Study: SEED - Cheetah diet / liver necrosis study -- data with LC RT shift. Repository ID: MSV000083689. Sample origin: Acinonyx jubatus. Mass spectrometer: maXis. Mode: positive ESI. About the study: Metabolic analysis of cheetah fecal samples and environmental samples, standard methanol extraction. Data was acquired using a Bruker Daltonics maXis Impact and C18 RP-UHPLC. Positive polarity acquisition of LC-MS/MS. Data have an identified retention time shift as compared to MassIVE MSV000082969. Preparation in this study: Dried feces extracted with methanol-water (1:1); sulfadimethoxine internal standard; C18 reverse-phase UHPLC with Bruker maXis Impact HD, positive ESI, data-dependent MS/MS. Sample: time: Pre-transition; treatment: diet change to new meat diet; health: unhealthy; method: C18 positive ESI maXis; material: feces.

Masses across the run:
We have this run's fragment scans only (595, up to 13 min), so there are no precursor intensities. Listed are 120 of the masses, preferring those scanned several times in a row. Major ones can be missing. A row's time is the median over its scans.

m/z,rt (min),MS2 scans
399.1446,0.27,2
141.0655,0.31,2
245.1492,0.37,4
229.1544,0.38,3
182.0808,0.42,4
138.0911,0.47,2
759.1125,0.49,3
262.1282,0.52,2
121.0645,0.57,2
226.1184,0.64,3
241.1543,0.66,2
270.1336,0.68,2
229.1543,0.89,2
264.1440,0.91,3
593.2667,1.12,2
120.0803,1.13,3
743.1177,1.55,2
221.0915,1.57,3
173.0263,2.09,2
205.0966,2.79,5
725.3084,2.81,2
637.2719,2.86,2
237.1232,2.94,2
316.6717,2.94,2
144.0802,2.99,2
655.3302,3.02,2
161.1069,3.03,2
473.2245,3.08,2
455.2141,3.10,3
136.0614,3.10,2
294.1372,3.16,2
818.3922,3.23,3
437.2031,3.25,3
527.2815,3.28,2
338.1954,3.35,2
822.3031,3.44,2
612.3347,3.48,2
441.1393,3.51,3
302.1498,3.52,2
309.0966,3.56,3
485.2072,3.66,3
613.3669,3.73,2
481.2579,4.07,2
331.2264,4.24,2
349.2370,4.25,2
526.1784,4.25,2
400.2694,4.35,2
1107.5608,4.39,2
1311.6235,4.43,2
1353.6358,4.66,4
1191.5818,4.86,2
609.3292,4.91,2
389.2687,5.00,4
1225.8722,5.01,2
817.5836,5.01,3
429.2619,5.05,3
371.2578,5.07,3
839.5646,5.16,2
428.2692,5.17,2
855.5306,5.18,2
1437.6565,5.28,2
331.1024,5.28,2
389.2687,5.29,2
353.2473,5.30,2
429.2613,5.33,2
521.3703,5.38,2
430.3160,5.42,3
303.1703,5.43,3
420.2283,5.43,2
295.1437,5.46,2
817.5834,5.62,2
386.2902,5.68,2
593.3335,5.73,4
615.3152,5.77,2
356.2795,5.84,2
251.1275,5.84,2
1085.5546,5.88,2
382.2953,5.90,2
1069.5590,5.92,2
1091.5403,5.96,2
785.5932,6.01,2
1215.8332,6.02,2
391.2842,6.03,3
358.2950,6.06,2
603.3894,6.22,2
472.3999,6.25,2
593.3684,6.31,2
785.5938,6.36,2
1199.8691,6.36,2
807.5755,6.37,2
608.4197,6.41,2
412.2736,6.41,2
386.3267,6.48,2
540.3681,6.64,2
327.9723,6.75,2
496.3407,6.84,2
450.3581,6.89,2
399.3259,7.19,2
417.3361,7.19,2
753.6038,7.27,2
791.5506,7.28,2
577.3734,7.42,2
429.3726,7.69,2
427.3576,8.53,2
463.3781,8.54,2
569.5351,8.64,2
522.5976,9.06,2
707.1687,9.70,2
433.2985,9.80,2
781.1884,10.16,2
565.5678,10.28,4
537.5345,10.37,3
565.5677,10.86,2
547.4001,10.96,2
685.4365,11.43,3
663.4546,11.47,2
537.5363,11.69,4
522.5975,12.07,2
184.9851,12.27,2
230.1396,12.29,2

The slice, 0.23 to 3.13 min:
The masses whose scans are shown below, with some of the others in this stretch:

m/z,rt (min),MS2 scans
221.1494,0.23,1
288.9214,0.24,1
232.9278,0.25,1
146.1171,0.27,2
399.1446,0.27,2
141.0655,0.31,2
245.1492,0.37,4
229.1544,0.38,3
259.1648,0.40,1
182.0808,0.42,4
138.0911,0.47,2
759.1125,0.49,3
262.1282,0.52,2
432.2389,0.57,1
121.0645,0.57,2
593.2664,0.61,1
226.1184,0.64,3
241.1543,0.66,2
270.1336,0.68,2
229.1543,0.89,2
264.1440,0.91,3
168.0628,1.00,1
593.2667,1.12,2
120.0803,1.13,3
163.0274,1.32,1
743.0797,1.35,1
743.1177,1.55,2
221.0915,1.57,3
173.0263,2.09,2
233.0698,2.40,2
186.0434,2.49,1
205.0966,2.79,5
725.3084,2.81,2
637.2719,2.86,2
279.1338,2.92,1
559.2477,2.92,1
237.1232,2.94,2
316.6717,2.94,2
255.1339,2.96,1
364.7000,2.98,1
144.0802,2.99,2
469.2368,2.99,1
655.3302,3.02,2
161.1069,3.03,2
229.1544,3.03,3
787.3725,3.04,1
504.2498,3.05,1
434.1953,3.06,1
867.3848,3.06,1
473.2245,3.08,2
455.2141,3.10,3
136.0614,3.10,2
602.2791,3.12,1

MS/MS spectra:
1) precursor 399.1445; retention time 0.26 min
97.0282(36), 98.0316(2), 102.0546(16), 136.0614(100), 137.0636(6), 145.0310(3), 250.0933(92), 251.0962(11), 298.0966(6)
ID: Putatively S-adenosyl-L-methionine (C15H22N6O5S, [M+H]+): C[S+](CCC(N)C(=O)[O-])CC1OC(n2cnc3c(N)ncnc32)C(O)C1O.
Peak formulas, by exact mass:
  m/z 97.0282 C5H5O2+
  m/z 102.0546 C4H8NO2+
  m/z 136.0614 C5H6N5+ protonated adenine
  m/z 250.0933 C10H12N5O3+ from *CC1OC(n2cnc3c(N)ncnc32)C(O)C1O
  m/z 298.0966 C11H16N5O3S+

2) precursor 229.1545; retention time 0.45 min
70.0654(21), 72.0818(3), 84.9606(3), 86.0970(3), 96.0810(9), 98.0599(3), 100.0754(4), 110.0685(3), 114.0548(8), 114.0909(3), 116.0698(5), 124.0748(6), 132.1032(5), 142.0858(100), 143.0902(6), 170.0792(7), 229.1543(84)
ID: [M]+ of C11H21N2O3; best candidate, uncertain: Tmap, CC(C(=O)N1CCCC1C(=O)[O-])[N+](C)(C)C. Confidence 0.60.
Peak formulas, by exact mass:
  m/z 70.0654 C4H8N+
  m/z 96.0810 C6H10N+
  m/z 100.0754 C5H10NO+
  m/z 114.0548 C5H8NO2+
  m/z 116.0698 C5H10NO2+
  m/z 124.0748 C7H10NO+
  m/z 142.0858 C7H12NO2+
  m/z 229.1543 precursor
Ranked candidates for C11H20N2O3 [M]+:
  Tmap, CC(C(=O)N1CCCC1C(=O)[O-])[N+](C)(C)C: 60%
  other: 40%

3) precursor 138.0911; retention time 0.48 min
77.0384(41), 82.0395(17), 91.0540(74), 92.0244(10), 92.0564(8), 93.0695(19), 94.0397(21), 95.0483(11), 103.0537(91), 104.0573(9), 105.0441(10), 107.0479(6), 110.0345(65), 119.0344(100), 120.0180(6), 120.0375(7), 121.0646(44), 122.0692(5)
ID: Ion formula C8H12NO+; adduct and structure open. Confidence 1.00.
Peak formulas, by exact mass:
  m/z 77.0384 C6H5+
  m/z 91.0540 C7H7+
  m/z 93.0695 C7H9+
  m/z 95.0483 C6H7O+
  m/z 103.0537 C8H7+
  m/z 107.0479 C7H7O+
  m/z 121.0646 C8H9O+

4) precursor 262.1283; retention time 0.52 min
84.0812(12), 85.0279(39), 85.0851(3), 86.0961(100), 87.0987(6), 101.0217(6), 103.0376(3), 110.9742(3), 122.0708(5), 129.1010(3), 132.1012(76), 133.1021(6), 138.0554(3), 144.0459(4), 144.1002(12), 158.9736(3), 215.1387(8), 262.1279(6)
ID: Best ion formula, uncertain: C11H20NO6+. Confidence 0.62.
Peak formulas, by exact mass:
  m/z 84.0812 C5H10N+
  m/z 85.0279 C4H5O2+
  m/z 86.0961 C5H12N+
  m/z 132.1012 C6H14NO2+
  m/z 262.1279 precursor

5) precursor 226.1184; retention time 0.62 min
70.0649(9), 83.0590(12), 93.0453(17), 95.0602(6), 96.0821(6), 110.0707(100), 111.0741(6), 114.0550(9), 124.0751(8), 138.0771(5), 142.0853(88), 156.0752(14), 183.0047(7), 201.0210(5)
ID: Best ion formula, uncertain: C10H16N3O3+. Confidence 0.70.
Peak formulas, by exact mass:
  m/z 70.0649 C4H8N+
  m/z 93.0453 C5H5N2+
  m/z 95.0602 C5H7N2+
  m/z 110.0707 C5H8N3+
  m/z 114.0550 C5H8NO2+
  m/z 124.0751 C7H10NO+
  m/z 142.0853 C7H12NO2+
Ranked candidates for C10H15N3O3 [M+H]+:
  His-C4:0, CCCC(=O)NC(Cc1ncc[nH]1)C(=O)O: 46%
  other: 54%

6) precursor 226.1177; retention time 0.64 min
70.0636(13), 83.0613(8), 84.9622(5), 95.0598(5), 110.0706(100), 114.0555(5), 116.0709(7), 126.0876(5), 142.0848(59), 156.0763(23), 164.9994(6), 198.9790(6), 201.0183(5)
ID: Likely formula C10H15N3O3 ([M+H]+, ion C10H16N3O3+). A better scan would help confirm this. Confidence 0.92.
Peak formulas, by exact mass:
  m/z 95.0598 C5H7N2+
  m/z 110.0706 C5H8N3+
  m/z 114.0555 C5H8NO2+
  m/z 116.0709 C5H10NO2+
  m/z 156.0763 C6H10N3O2+

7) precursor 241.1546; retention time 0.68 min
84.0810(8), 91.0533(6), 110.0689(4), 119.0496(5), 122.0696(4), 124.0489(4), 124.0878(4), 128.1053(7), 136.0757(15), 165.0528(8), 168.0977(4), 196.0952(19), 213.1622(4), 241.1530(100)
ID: Ion formula C12H21N2O3+; adduct and structure open. A better scan would help confirm this.

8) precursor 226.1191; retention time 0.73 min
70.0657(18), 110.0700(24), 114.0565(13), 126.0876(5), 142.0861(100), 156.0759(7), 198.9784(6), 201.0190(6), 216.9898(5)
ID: Likely formula C10H15N3O3 ([M+H]+, ion C10H16N3O3+). A better scan would help confirm this. Confidence 0.79.
Peak formulas, by exact mass:
  m/z 70.0657 C4H8N+
  m/z 142.0861 C7H12NO2+
  m/z 156.0759 C6H10N3O2+

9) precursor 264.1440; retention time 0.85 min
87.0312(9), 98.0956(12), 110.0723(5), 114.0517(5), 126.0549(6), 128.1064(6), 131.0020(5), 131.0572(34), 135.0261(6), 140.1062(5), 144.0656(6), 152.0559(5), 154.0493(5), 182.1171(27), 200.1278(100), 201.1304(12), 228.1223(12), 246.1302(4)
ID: Likely formula C11H21NO6 ([M+H]+, ion C11H22NO6+). Confidence 0.96. Likely class: Carboxylic acids and derivatives.
Peak formulas, by exact mass:
  m/z 98.0956 C6H12N+
  m/z 126.0549 C6H8NO2+
  m/z 128.1064 C7H14NO+
  m/z 140.1062 C8H14NO+
  m/z 144.0656 C6H10NO3+
  m/z 152.0559 C4H10NO5+
  m/z 182.1171 C10H16NO2+
  m/z 200.1278 C10H18NO3+
  m/z 228.1223 C11H18NO4+
Ranked candidates for C11H21NO6 [M+H]+:
  CC(C)CC(NCC(=O)C(O)C(O)CO)C(=O)O: 19%
  CC(C)CC(NCC1(O)OCC(O)C1O)C(=O)O (in silico): 16%
  other: 65%

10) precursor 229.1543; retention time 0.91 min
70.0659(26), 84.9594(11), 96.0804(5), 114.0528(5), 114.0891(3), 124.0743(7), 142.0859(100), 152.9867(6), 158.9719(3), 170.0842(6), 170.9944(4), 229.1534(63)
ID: [M]+ of C11H21N2O3; best candidate, uncertain: Tmap, CC(C(=O)N1CCCC1C(=O)[O-])[N+](C)(C)C. A better scan would help confirm this. Confidence 0.65.
Peak formulas, by exact mass:
  m/z 70.0659 C4H8N+
  m/z 96.0804 C6H10N+
  m/z 142.0859 C7H12NO2+
  m/z 229.1534 precursor
Ranked candidates for C11H20N2O3 [M]+:
  Tmap, CC(C(=O)N1CCCC1C(=O)[O-])[N+](C)(C)C: 65%
  other: 35%

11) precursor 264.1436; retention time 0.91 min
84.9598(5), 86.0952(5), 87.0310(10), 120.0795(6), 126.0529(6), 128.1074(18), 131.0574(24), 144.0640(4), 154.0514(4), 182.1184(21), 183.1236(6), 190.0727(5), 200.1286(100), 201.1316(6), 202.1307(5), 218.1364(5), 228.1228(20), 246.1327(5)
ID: Likely formula C11H21NO6 ([M+H]+, ion C11H22NO6+). A better scan would help confirm this. Confidence 0.91.
Peak formulas, by exact mass:
  m/z 128.1074 C7H14NO+
  m/z 200.1286 C10H18NO3+
  m/z 228.1228 C11H18NO4+
  m/z 246.1327 C11H20NO5+
Ranked candidates for C11H21NO6 [M+H]+:
  CC(C)CC(NCC(=O)C(O)C(O)CO)C(=O)O: 18%
  CC(C)CC(NCC1(O)OCC(O)C1O)C(=O)O (in silico): 6%
  other: 76%

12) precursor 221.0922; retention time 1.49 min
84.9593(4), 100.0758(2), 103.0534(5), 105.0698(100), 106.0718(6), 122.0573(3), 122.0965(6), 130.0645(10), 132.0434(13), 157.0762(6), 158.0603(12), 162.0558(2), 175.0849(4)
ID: [M+H]+ of C11H12N2O3; best candidate, uncertain: Oxindolylalanine, NC(CC1C(=O)Nc2ccccc21)C(=O)O. Confidence 0.55.
Peak formulas, by exact mass:
  m/z 103.0534 C8H7+
  m/z 105.0698 C8H9+
  m/z 122.0965 C8H12N+
  m/z 130.0645 C9H8N+
  m/z 132.0434 C8H6NO+
  m/z 157.0762 C10H9N2+
  m/z 158.0603 C10H8NO+
Ranked candidates for C11H12N2O3 [M+H]+:
  Oxindolylalanine, NC(CC1C(=O)Nc2ccccc21)C(=O)O: 55%
  other: 45%

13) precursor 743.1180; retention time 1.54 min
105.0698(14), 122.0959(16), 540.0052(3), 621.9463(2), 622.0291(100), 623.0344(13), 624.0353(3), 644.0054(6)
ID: By mass alone: 122.0959 C8H12N+, 105.0698 C8H9+.

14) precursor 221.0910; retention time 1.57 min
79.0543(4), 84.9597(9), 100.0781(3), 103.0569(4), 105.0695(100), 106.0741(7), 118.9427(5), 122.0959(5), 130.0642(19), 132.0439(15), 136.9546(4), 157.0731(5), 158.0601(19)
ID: [M+H]+ of C11H12N2O3; best candidate, uncertain: Oxindolylalanine, NC(CC1C(=O)Nc2ccccc21)C(=O)O. Confidence 0.55.
Peak formulas, by exact mass:
  m/z 105.0695 C8H9+
  m/z 122.0959 C8H12N+
  m/z 130.0642 C9H8N+
  m/z 132.0439 C8H6NO+
  m/z 158.0601 C10H8NO+
Ranked candidates for C11H12N2O3 [M+H]+:
  Oxindolylalanine, NC(CC1C(=O)Nc2ccccc21)C(=O)O: 55%
  other: 45%

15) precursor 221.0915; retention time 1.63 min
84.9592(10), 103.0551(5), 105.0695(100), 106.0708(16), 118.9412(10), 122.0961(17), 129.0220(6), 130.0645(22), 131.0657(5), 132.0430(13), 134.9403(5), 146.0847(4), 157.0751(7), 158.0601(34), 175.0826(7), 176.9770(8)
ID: Formula candidates: C11H13N2O3+, score 0.92. If right, neutral C11H12N2O3, [M+H]+. If C11H13N2O3+: assigned ions: 158.0601 C10H8NO+, 157.0751 C10H9N2+, 130.0645 C9H8N+, 122.0961 C8H12N+, 105.0695 C8H9+.

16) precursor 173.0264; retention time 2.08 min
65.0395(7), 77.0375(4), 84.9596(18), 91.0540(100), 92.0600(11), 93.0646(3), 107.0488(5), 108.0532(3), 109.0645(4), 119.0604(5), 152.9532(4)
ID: Best ion formula, uncertain: C7H9O3S+. This spectrum alone may not be enough to confirm it. Confidence 0.84.
Peak formulas, by exact mass:
  m/z 77.0375 C6H5+
  m/z 91.0540 C7H7+
  m/z 107.0488 C7H7O+
  m/z 109.0645 C7H9O+
Ranked candidates for C7H8O3S [M+H]+:
  p-Toluenesulfonic acid, Cc1ccc(S(=O)(=O)O)cc1: 43%
  2-Methylbenzenesulfonic acid, Cc1ccccc1S(=O)(=O)O: 13%
  cyclohepta-1,3,6-triene-1-sulfonic acid, O=S(=O)(O)C1=CC=CCC=C1: 3%
  other: 41%

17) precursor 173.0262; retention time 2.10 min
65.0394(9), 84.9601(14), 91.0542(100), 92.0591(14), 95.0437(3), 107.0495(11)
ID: [M+H]+ of C7H8O3S; a weak lead is p-Toluenesulfonic acid, Cc1ccc(S(=O)(=O)O)cc1 or something close to it. Confidence 0.64.
Peak formulas, by exact mass:
  m/z 65.0394 C5H5+
  m/z 91.0542 C7H7+
  m/z 107.0495 C7H7O+
Ranked candidates for C7H8O3S [M+H]+:
  p-Toluenesulfonic acid, Cc1ccc(S(=O)(=O)O)cc1: 47%
  2-Methylbenzenesulfonic acid, Cc1ccccc1S(=O)(=O)O: 18%
  cyclohepta-1,3,6-triene-1-sulfonic acid, O=S(=O)(O)C1=CC=CCC=C1: 4%
  other: 31%

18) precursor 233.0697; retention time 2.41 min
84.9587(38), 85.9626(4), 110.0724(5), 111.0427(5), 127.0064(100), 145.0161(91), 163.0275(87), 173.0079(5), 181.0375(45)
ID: Likely calcium adduct ion: CaC8H17O5+. Confidence 0.85.

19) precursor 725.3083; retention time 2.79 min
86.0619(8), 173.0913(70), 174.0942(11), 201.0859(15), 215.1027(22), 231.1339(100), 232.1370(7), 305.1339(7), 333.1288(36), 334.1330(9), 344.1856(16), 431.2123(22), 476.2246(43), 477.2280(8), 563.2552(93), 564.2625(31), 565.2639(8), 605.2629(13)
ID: Best ion formula, uncertain: C29H49N4O17+. Confidence 0.71.
Peak formulas, by exact mass:
  m/z 173.0913 C7H13N2O3+
  m/z 201.0859 C8H13N2O4+
  m/z 215.1027 C9H15N2O4+
  m/z 231.1339 C10H19N2O4+
  m/z 305.1339 C12H21N2O7+
  m/z 333.1288 C13H21N2O8+
  m/z 344.1856 C20H26NO4+
  m/z 563.2552 C23H39N4O12+

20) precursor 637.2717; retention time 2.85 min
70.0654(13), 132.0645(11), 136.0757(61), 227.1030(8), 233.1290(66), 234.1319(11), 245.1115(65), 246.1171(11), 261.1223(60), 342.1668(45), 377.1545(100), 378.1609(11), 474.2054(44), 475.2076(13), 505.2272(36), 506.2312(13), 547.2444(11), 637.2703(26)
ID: Likely formula C29H40N4O12 ([M+H]+, ion C29H41N4O12+). Confidence 0.75.
Peak formulas, by exact mass:
  m/z 70.0654 C4H8N+
  m/z 132.0645 C5H10NO3+
  m/z 136.0757 C8H10NO+
  m/z 227.1030 C10H15N2O4+
  m/z 233.1290 C13H17N2O2+
  m/z 245.1115 C10H17N2O5+
  m/z 261.1223 C14H17N2O3+
  m/z 377.1545 C15H25N2O9+
  m/z 378.1609 C12H28NO12+
  m/z 474.2054 C20H32N3O10+
  m/z 637.2703 precursor

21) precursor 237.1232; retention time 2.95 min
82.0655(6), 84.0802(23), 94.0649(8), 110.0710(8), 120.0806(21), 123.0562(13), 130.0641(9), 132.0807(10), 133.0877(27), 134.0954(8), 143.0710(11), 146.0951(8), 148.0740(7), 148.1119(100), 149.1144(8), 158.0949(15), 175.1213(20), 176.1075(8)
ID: Ion formula C12H17N2O3+; adduct and structure open. Confidence 0.99.
Peak formulas, by exact mass:
  m/z 82.0655 C5H8N+
  m/z 84.0802 C5H10N+
  m/z 94.0649 C6H8N+
  m/z 120.0806 C8H10N+
  m/z 130.0641 C9H8N+
  m/z 132.0807 C9H10N+
  m/z 134.0954 C9H12N+
  m/z 148.1119 C10H14N+
  m/z 176.1075 C11H14NO+

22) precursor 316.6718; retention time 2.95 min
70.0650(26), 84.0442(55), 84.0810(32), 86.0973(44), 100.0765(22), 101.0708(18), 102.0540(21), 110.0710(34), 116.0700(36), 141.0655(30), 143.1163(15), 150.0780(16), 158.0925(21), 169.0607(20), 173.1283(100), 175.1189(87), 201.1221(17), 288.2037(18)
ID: By mass alone: 116.0700 C5H10NO2+, 110.0710 C5H8N3+, 102.0540 C4H8NO2+, 101.0708 C4H9N2O+, 84.0810 C5H10N+, 84.0442 C4H6NO+, 70.0650 C4H8N+.

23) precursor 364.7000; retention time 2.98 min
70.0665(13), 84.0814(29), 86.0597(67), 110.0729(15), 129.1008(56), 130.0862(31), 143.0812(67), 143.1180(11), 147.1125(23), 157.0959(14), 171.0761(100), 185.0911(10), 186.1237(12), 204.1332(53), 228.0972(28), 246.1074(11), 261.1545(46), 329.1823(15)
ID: By mass alone: 147.1125 C6H15N2O2+, 143.1180 C7H15N2O+, 143.0812 C6H11N2O2+, 130.0862 C6H12NO2+, 86.0597 C4H8NO+, 84.0814 C5H10N+.

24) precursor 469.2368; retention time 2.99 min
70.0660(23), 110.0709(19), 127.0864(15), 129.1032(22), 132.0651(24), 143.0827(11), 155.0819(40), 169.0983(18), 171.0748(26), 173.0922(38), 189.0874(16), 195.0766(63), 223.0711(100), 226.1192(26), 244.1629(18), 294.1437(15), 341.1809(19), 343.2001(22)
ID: By mass alone: 132.0651 C5H10NO3+, 127.0864 C6H11N2O+, 110.0709 C5H8N3+.

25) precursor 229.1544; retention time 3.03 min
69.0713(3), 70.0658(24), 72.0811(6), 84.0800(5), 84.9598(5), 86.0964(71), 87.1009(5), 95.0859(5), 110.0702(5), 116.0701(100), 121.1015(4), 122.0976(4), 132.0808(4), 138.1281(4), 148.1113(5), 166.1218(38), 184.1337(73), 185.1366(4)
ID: Likely formula C11H20N2O3 ([M+H]+, ion C11H21N2O3+). Confidence 0.84.
Peak formulas, by exact mass:
  m/z 70.0658 C4H8N+
  m/z 72.0811 C4H10N+
  m/z 84.0800 C5H10N+
  m/z 86.0964 C5H12N+
  m/z 95.0859 C7H11+
  m/z 116.0701 C5H10NO2+
  m/z 132.0808 C9H10N+
  m/z 148.1113 C10H14N+
  m/z 166.1218 C10H16NO+
  m/z 184.1337 C10H18NO2+

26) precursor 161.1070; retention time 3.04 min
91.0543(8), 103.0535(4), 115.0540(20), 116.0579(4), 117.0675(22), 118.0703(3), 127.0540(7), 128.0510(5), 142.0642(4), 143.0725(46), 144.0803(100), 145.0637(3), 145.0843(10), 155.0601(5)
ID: [M+H]+ of C10H12N2, probably Tryptamine, NCCc1c[nH]c2ccccc12. Confidence 0.83.
Peak formulas, by exact mass:
  m/z 91.0543 C7H7+
  m/z 103.0535 C8H7+
  m/z 115.0540 C9H7+
  m/z 143.0725 C10H9N+•
  m/z 144.0803 C10H10N+
Ranked candidates for C10H12N2 [M+H]+:
  Tryptamine, NCCc1c[nH]c2ccccc12: 83%
  other: 17%

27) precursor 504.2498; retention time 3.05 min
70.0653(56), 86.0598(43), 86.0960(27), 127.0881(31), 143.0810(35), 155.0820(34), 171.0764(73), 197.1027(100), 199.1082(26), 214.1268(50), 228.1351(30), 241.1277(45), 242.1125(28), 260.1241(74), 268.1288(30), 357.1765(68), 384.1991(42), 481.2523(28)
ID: Best ion formula, uncertain: C21H38N5O7S+. This spectrum alone may not be enough to confirm it. Confidence 0.57.
Peak formulas, by exact mass:
  m/z 70.0653 C4H8N+
  m/z 86.0598 C4H8NO+
  m/z 86.0960 C5H12N+
  m/z 143.0810 C6H11N2O2+
  m/z 155.0820 C7H11N2O2+
  m/z 171.0764 C7H11N2O3+
  m/z 197.1027 C8H13N4O2+
  m/z 242.1125 C10H16N3O4+
  m/z 260.1241 C10H18N3O5+
  m/z 268.1288 C12H18N3O4+
  m/z 357.1765 C15H25N4O6+

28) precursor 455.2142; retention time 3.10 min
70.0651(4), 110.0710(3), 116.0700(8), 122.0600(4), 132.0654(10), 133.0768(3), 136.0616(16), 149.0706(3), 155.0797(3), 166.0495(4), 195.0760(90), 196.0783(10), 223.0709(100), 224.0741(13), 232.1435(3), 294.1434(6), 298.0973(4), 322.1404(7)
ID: Best ion formula, uncertain: C20H31N4O8+. This spectrum alone may not be enough to confirm it. Confidence 0.55.
Peak formulas, by exact mass:
  m/z 116.0700 C5H10NO2+
  m/z 132.0654 C5H10NO3+
  m/z 195.0760 C9H11N2O3+
  m/z 223.0709 C10H11N2O4+
  m/z 294.1434 C14H20N3O4+

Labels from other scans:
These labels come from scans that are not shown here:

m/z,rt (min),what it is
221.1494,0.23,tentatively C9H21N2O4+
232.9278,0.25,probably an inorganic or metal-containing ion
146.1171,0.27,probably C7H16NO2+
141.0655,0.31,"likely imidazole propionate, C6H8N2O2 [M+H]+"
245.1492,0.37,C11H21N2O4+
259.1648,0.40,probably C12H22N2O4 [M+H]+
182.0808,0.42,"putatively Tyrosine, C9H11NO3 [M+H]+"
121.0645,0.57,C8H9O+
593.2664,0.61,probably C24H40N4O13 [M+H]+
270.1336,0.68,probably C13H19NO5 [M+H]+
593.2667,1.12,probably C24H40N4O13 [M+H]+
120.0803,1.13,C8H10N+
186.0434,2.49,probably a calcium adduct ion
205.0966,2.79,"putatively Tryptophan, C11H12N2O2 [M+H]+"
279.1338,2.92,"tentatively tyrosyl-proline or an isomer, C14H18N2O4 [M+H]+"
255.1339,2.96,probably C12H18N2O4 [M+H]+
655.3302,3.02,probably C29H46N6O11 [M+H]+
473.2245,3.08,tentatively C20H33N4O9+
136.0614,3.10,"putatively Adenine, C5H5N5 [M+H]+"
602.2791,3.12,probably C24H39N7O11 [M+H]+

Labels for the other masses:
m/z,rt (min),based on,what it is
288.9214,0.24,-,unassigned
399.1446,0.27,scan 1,"putatively S-adenosyl-L-methionine, C15H22N6O5S [M+H]+"
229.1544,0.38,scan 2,"tentatively Tmap, C11H21N2O3 [M]+"
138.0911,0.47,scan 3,C8H12NO+
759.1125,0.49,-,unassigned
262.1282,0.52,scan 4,tentatively C11H20NO6+
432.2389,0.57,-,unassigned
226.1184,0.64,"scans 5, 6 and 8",probably C10H15N3O3 [M+H]+
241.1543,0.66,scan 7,probably C12H21N2O3+
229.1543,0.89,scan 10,"tentatively Tmap, C11H21N2O3 [M]+"
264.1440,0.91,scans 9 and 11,probably C11H21NO6 [M+H]+
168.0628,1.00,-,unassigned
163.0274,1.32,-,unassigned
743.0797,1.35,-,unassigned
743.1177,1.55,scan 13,unassigned
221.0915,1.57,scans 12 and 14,"tentatively Oxindolylalanine, C11H12N2O3 [M+H]+"
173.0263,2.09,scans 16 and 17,"tentatively p-Toluenesulfonic acid or an isomer, C7H8O3S [M+H]+, usually a lab contaminant"
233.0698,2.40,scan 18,probably a calcium adduct ion
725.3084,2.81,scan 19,tentatively C29H49N4O17+
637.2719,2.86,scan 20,probably C29H40N4O12 [M+H]+
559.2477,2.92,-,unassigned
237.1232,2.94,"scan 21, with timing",probably [M+H-H2O]+ of the molecule that gives 255.1339 (C12H18N2O4)
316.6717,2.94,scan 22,unassigned
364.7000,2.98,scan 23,unassigned
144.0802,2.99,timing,probably [M+H-NH3]+ of the molecule that gives 161.1069 (likely Tryptamine)
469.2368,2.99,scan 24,unassigned
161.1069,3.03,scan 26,"likely Tryptamine, C10H12N2 [M+H]+"
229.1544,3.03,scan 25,probably C11H20N2O3 [M+H]+
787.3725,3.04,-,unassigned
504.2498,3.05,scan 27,tentatively C21H38N5O7S+
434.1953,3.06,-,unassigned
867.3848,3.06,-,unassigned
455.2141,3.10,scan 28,tentatively C20H31N4O8+

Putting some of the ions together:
- At 2.96 min, 2 masses probably come from one molecule, C12H18N2O4: 255.1339 [M+H]+ and 237.1232 [M+H-H2O]+.
- At 3.03 min, 2 masses probably come from one molecule, likely Tryptamine (C10H12N2): 161.1069 [M+H]+ and 144.0802 [M+H-NH3]+.